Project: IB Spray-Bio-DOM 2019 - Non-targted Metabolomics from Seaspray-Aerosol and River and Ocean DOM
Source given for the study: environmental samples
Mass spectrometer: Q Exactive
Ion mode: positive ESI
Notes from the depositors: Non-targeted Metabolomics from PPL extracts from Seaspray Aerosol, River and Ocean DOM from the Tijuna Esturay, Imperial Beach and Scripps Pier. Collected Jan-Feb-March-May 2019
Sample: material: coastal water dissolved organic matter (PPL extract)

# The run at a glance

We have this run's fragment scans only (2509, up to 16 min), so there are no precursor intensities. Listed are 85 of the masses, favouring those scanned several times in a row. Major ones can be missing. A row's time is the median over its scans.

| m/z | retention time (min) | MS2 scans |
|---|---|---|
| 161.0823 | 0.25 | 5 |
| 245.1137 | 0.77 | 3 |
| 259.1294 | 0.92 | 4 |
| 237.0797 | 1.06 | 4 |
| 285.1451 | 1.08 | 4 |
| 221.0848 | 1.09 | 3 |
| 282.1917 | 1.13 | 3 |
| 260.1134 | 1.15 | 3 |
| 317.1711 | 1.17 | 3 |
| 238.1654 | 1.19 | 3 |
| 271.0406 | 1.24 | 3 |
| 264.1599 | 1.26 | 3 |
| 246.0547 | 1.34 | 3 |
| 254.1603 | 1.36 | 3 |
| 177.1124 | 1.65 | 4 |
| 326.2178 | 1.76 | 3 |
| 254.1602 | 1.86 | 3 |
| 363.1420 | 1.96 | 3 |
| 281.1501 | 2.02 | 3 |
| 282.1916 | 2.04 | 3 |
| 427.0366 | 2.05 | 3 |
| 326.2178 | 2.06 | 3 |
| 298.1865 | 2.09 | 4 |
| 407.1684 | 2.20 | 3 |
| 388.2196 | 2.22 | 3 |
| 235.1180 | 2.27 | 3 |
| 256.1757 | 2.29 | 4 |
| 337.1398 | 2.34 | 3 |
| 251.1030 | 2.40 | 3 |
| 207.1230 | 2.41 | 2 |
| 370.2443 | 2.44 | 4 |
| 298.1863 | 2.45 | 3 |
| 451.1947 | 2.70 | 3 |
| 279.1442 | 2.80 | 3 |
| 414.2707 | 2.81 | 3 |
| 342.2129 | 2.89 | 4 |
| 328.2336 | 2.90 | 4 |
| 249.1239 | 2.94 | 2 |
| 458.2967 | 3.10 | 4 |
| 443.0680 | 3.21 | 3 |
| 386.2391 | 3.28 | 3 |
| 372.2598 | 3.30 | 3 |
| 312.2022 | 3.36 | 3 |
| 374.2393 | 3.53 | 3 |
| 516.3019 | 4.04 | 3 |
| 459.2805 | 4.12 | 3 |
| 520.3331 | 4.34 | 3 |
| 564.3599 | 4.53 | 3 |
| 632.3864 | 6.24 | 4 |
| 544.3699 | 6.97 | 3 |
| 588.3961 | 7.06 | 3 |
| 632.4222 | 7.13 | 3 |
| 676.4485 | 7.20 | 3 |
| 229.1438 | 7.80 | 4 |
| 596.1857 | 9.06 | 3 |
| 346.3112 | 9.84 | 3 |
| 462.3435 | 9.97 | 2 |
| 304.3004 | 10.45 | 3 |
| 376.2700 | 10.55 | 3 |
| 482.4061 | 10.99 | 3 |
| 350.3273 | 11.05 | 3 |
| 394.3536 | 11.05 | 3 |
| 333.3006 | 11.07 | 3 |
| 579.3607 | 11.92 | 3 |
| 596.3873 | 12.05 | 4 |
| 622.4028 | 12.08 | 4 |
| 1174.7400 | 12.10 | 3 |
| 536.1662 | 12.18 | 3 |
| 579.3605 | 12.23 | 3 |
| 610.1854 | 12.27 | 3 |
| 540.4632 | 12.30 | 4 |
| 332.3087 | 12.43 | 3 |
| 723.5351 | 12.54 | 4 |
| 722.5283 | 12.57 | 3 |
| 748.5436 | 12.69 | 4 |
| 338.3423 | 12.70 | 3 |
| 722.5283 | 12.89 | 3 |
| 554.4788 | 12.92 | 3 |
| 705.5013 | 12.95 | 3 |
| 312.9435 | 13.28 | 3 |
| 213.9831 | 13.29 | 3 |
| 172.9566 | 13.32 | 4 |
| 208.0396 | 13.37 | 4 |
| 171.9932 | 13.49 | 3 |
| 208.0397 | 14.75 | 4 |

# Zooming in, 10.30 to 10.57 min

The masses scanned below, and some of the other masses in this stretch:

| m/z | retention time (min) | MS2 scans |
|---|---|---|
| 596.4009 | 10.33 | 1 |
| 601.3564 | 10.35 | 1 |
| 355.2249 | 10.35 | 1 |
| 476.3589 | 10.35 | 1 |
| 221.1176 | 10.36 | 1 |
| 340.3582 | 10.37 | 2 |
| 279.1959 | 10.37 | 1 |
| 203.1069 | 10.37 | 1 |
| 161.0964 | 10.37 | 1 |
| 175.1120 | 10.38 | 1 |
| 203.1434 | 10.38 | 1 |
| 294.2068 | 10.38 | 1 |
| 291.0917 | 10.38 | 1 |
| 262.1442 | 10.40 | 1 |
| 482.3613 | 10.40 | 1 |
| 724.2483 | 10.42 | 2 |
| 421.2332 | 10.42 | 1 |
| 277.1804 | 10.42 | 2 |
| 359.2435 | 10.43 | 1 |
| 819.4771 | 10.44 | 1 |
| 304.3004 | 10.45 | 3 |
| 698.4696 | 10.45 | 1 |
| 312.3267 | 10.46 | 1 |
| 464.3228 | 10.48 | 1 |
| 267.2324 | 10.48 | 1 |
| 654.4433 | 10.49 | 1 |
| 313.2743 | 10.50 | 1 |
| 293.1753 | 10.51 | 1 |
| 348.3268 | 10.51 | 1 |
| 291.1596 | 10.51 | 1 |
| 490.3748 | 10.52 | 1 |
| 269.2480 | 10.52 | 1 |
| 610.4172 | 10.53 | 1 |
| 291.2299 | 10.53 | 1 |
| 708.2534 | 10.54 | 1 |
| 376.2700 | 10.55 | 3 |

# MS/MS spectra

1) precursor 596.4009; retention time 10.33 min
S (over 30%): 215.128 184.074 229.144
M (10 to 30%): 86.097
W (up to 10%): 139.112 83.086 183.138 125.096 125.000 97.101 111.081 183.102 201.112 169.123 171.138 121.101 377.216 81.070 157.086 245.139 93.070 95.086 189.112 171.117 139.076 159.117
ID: Low-mass fragments fit 139.112 C9H15O+, 125.096 C8H13O+, 86.097 C5H12N+, 83.086 C6H11+. Formula: undetermined. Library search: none.

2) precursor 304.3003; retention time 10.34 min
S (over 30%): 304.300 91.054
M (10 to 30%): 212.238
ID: Benzododecinium, CCCCCCCCCCCC[N+](C)(C)Cc1ccccc1 or a close isomer (C21H38N, [M]+). Likely class: Benzene and substituted derivatives.
Peaks: 304.300 precursor; 212.238 C14H30N+ (loss of C7H8); 91.054 C7H7+

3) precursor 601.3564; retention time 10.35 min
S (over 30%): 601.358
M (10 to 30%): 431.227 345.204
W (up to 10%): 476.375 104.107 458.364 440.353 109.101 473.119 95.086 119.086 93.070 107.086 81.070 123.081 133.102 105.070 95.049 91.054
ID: Best ion formula, uncertain: C27H49N6O9+. This spectrum alone may not be enough to confirm it.
Chance of each structure for C27H48N6O9 [M+H]+: CCC(C)C(NC(=O)C1CCCN1C(=O)C(N)C(C)O)C(=O)NC(C)C(=O)NC(C(=O)NC(C(=O)O)C(C)C)C(C)O (in silico) (10%); none of these (90%)
Peaks: 601.358 precursor; 431.227 C17H31N6O7+; 119.086 C9H11+; 109.101 C8H13+; 104.107 C5H14NO+; 95.086 C7H11+; 93.070 C7H9+

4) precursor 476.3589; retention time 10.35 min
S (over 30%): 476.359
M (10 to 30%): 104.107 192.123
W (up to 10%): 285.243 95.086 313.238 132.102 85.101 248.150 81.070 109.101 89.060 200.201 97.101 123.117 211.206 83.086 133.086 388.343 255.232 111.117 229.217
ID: Best ion formula, uncertain: C25H50NO7+.
Chance of each structure for C25H49NO7 [M+H]+: CCCCCCCCCCCCCC(=O)OCC(O)COCC(OCC[N+](C)(C)C)C(=O)[O-] (in silico) (15%); none of these (85%)
Peaks: 476.359 precursor; 388.343 C22H46NO4+ (loss of C3H4O3); 313.238 C18H33O4+; 285.243 C17H33O3+; 248.150 C11H22NO5+; 211.206 C14H27O+; 200.201 C12H26NO+; 192.123 C8H18NO4+; 132.102 C6H14NO2+; 123.117 C9H15+; 109.101 C8H13+; 104.107 C5H14NO+; 97.101 C7H13+; 95.086 C7H11+; 85.101 C6H13+; 83.086 C6H11+; 81.070 C6H9+

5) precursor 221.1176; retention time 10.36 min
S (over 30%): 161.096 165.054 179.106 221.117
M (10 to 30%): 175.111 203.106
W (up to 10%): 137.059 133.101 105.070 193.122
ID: Ion C13H17O3+, likely [M+H]+ of C13H16O3; structure open.
Chance of each structure for C13H16O3 [M+H]+: CC(=O)C=CC12OC1(C)C=CC(=O)C2(C)C (22%); 7-tert-butyl-1-oxaspiro[4.5]deca-6,9-diene-2,8-dione, CC(C)(C)C1=CC2(C=CC1=O)CCC(=O)O2 (5%); none of these (73%)
Peaks: 221.117 precursor; 175.111 C12H15O+ (loss of CH2O2); 165.054 C9H9O3+ (loss of C4H8); 161.096 C11H13O+ (loss of C2H4O2); 137.059 C8H9O2+ (loss of C5H8O)

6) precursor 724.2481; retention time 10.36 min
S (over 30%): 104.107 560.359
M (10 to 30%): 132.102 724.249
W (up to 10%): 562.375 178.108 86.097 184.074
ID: Low-mass fragments fit 132.102 C6H14NO2+, 104.107 C5H14NO+, 86.097 C5H12N+. Possible markers: 104.107 (choline). Formula: undetermined. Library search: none.

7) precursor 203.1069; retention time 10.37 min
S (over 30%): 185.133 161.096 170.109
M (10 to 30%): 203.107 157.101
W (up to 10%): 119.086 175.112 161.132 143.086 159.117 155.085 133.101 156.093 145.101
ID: The ion is C13H15O2+.

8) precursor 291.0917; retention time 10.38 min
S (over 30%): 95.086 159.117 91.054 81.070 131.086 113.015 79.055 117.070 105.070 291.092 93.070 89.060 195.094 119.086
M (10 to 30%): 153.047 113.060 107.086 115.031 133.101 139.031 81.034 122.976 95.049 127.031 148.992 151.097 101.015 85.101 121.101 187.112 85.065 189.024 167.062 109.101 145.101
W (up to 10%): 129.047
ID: Low-mass fragments fit 159.117 C12H15+, 151.097 C6H15O4+, 145.101 C11H13+, 131.086 C10H11+, 121.101 C9H13+, 119.086 C9H11+, 113.060 C6H9O2+, 109.101 C8H13+, 107.086 C8H11+, 105.070 C8H9+, 95.086 C7H11+, 95.049 C6H7O+, 93.070 C7H9+, 91.054 C7H7+, 89.060 C4H9O2+, 85.101 C6H13+, 85.065 C5H9O+, 81.070 C6H9+, 81.034 C5H5O+, 79.055 C6H7+. Possible markers: 91.054 (benzyl or tropylium), 89.060 (polyethylene glycol unit). Formula candidates: C14H21Cl2O2+ 0.17; C13H21ClO3P+ 0.11. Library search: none.

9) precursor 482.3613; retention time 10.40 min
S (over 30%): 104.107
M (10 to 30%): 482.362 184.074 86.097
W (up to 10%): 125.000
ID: Probably LPC O-16:0, C24H52NO6P, as [M+H]+.
Peaks: 482.362 precursor; 184.074 C5H15NO4P+; 125.000 C2H6O4P+; 104.107 C5H14NO+; 86.097 C5H12N+

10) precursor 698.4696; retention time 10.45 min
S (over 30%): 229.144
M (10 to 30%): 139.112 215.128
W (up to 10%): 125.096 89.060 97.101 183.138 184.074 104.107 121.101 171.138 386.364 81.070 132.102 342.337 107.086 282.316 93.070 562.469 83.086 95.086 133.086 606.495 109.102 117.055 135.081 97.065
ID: Best ion formula, uncertain: C34H68NO13+.
Peaks: 386.364 C23H48NO3+; 229.144 C12H21O4+; 215.128 C11H19O4+; 183.138 C11H19O2+; 171.138 C10H19O2+; 139.112 C9H15O+; 125.096 C8H13O+; 121.101 C9H13+; 97.101 C7H13+; 89.060 C4H9O2+; 81.070 C6H9+

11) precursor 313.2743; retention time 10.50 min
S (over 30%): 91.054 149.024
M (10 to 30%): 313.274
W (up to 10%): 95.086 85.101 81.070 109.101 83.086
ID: A weak lead: MG 16:0, C19H38O4, [M+H-H2O]+.
Peaks: 313.274 precursor; 95.086 C7H11+; 91.054 C7H7+; 85.101 C6H13+; 81.070 C6H9+

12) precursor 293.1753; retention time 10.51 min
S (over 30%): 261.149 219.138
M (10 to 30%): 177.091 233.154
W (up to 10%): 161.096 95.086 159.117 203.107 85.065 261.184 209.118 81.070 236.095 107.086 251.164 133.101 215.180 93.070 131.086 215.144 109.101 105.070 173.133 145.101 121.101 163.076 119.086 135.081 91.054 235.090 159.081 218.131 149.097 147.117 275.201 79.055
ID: Losses from the precursor: CH4O to 261.149, C2H4O2 to 233.154. Formula candidates: C17H25O4+ 0.81. The first would be C17H24O4 as [M+H]+. Assuming C17H25O4+: fragments: 261.149 C16H21O3+, 251.164 C15H23O3+, 233.154 C15H21O2+, 219.138 C14H19O2+, 215.180 C16H23+, 215.144 C15H19O+, 209.118 C12H17O3+, 203.107 C13H15O2+, 177.091 C11H13O2+, 173.133 C13H17+, 163.076 C10H11O2+, 161.096 C11H13O+, 159.117 C12H15+, 145.101 C11H13+, 135.081 C9H11O+, 131.086 C10H11+, 121.101 C9H13+, 119.086 C9H11+, 109.101 C8H13+, 107.086 C8H11+, 105.070 C8H9+, 95.086 C7H11+, 93.070 C7H9+, 85.065 C5H9O+, 81.070 C6H9+. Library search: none. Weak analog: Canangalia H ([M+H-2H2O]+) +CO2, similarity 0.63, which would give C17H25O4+.

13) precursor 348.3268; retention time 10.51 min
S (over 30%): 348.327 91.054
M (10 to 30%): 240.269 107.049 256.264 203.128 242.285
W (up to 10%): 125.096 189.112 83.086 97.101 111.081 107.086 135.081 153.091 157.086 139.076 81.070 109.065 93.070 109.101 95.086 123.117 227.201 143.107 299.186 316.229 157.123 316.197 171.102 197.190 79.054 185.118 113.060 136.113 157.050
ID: Ion C23H42NO+, likely [M]+ of C23H42NO; structure open. This scan alone may not settle the call.
Peaks: 348.327 precursor; 256.264 C16H34NO+ (loss of C7H8); 242.285 C16H36N+; 240.269 C16H34N+; 135.081 C9H11O+; 125.096 C8H13O+; 111.081 C7H11O+; 109.101 C8H13+; 109.065 C7H9O+; 107.086 C8H11+; 107.049 C7H7O+; 97.101 C7H13+; 95.086 C7H11+; 93.070 C7H9+; 91.054 C7H7+; 83.086 C6H11+; 81.070 C6H9+

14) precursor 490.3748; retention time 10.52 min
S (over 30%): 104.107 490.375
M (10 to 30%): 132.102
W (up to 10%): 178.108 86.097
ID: [M+H]+ of C26H51NO7; probably LDGCC 16:0, CCCCCCCCCCCCCCCC(=O)OCC(O)COC(OCC[N+](C)(C)C)C(=O)[O-] or a near isomer.
Peaks: 490.375 precursor; 178.108 C7H16NO4+; 132.102 C6H14NO2+; 104.107 C5H14NO+; 86.097 C5H12N+

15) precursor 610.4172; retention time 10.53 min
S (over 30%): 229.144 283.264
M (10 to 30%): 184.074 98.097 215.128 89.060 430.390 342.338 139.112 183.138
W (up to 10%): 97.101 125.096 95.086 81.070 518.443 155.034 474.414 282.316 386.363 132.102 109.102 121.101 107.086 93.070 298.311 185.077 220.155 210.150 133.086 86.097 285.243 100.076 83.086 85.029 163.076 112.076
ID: Best ion formula, uncertain: C30H60NO11+.
Peaks: 430.390 C25H52NO4+; 386.363 C23H48NO3+; 342.338 C21H44NO2+; 298.311 C19H40NO+; 285.243 C17H33O3+; 283.264 C18H35O2+; 282.316 C19H40N+; 229.144 C12H21O4+; 220.155 C10H22NO4+; 215.128 C11H19O4+; 210.150 C12H20NO2+; 183.138 C11H19O2+; 163.076 C10H11O2+; 155.034 C7H7O4+; 139.112 C9H15O+; 125.096 C8H13O+; 121.101 C9H13+; 109.102 C8H13+; 107.086 C8H11+; 97.101 C7H13+; 95.086 C7H11+; 93.070 C7H9+; 89.060 C4H9O2+; 85.029 C4H5O2+; 83.086 C6H11+; 81.070 C6H9+

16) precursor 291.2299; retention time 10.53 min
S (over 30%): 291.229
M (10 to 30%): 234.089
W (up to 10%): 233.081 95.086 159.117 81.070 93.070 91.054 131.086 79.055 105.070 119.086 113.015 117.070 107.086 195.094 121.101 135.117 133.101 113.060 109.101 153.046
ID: The ion is C17H32NaO2+. Another ion of the same compound would help confirm this.

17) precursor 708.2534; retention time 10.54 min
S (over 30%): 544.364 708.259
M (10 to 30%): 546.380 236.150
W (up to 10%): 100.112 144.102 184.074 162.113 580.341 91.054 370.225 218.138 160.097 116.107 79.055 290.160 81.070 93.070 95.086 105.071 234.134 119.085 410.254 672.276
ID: Low-mass fragments fit 162.113 C7H16NO3+, 144.102 C7H14NO2+, 100.112 C6H14N+. Formula: undetermined. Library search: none.

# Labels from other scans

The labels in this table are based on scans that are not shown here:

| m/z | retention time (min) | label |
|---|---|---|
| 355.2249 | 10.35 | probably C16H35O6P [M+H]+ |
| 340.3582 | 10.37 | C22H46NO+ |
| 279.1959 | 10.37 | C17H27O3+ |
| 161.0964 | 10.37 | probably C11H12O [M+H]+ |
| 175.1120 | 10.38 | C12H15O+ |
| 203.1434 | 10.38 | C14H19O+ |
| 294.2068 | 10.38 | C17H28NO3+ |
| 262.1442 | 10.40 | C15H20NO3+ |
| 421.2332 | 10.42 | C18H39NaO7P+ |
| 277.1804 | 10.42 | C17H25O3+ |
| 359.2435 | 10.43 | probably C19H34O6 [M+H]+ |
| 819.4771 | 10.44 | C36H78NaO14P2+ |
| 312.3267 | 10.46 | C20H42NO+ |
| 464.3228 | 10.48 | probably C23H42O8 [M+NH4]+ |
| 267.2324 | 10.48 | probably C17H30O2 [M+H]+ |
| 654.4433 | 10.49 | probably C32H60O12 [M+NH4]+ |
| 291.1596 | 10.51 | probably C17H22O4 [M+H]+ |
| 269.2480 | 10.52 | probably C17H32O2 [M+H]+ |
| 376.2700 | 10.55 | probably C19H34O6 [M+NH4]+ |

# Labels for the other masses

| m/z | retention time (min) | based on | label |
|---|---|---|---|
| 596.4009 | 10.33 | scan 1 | no label |
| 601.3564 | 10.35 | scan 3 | tentatively C27H49N6O9+ |
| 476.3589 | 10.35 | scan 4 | tentatively C25H50NO7+ |
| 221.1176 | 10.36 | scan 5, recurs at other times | probably C13H16O3 [M+H]+ (perhaps background, or a peak's tail) |
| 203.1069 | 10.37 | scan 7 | probably C13H15O2+ |
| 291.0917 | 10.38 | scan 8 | no label |
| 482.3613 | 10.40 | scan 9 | likely LPC O-16:0, C24H52NO6P [M+H]+ |
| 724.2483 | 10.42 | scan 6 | no label |
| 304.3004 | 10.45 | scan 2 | Benzododecinium or an isomer, C21H38N [M]+, usually a lab contaminant |
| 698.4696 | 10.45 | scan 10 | tentatively C34H68NO13+ |
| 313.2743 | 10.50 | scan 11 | tentatively MG 16:0, C19H38O4 [M+H-H2O]+ |
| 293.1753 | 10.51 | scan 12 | no label |
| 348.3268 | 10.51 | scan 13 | probably C23H42NO [M]+ |
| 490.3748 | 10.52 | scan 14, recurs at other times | likely LDGCC 16:0 or an isomer, C26H51NO7 [M+H]+ (perhaps background, or a peak's tail) |
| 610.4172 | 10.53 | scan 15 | tentatively C30H60NO11+ |
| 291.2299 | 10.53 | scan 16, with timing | probably [M+Na]+ of the molecule that gives 269.2480 (C17H32O2) |
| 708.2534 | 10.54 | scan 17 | no label |

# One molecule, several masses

- At 10.52 min, 2 masses probably come from one molecule, C17H32O2: 269.2480 [M+H]+ and 291.2299 [M+Na]+.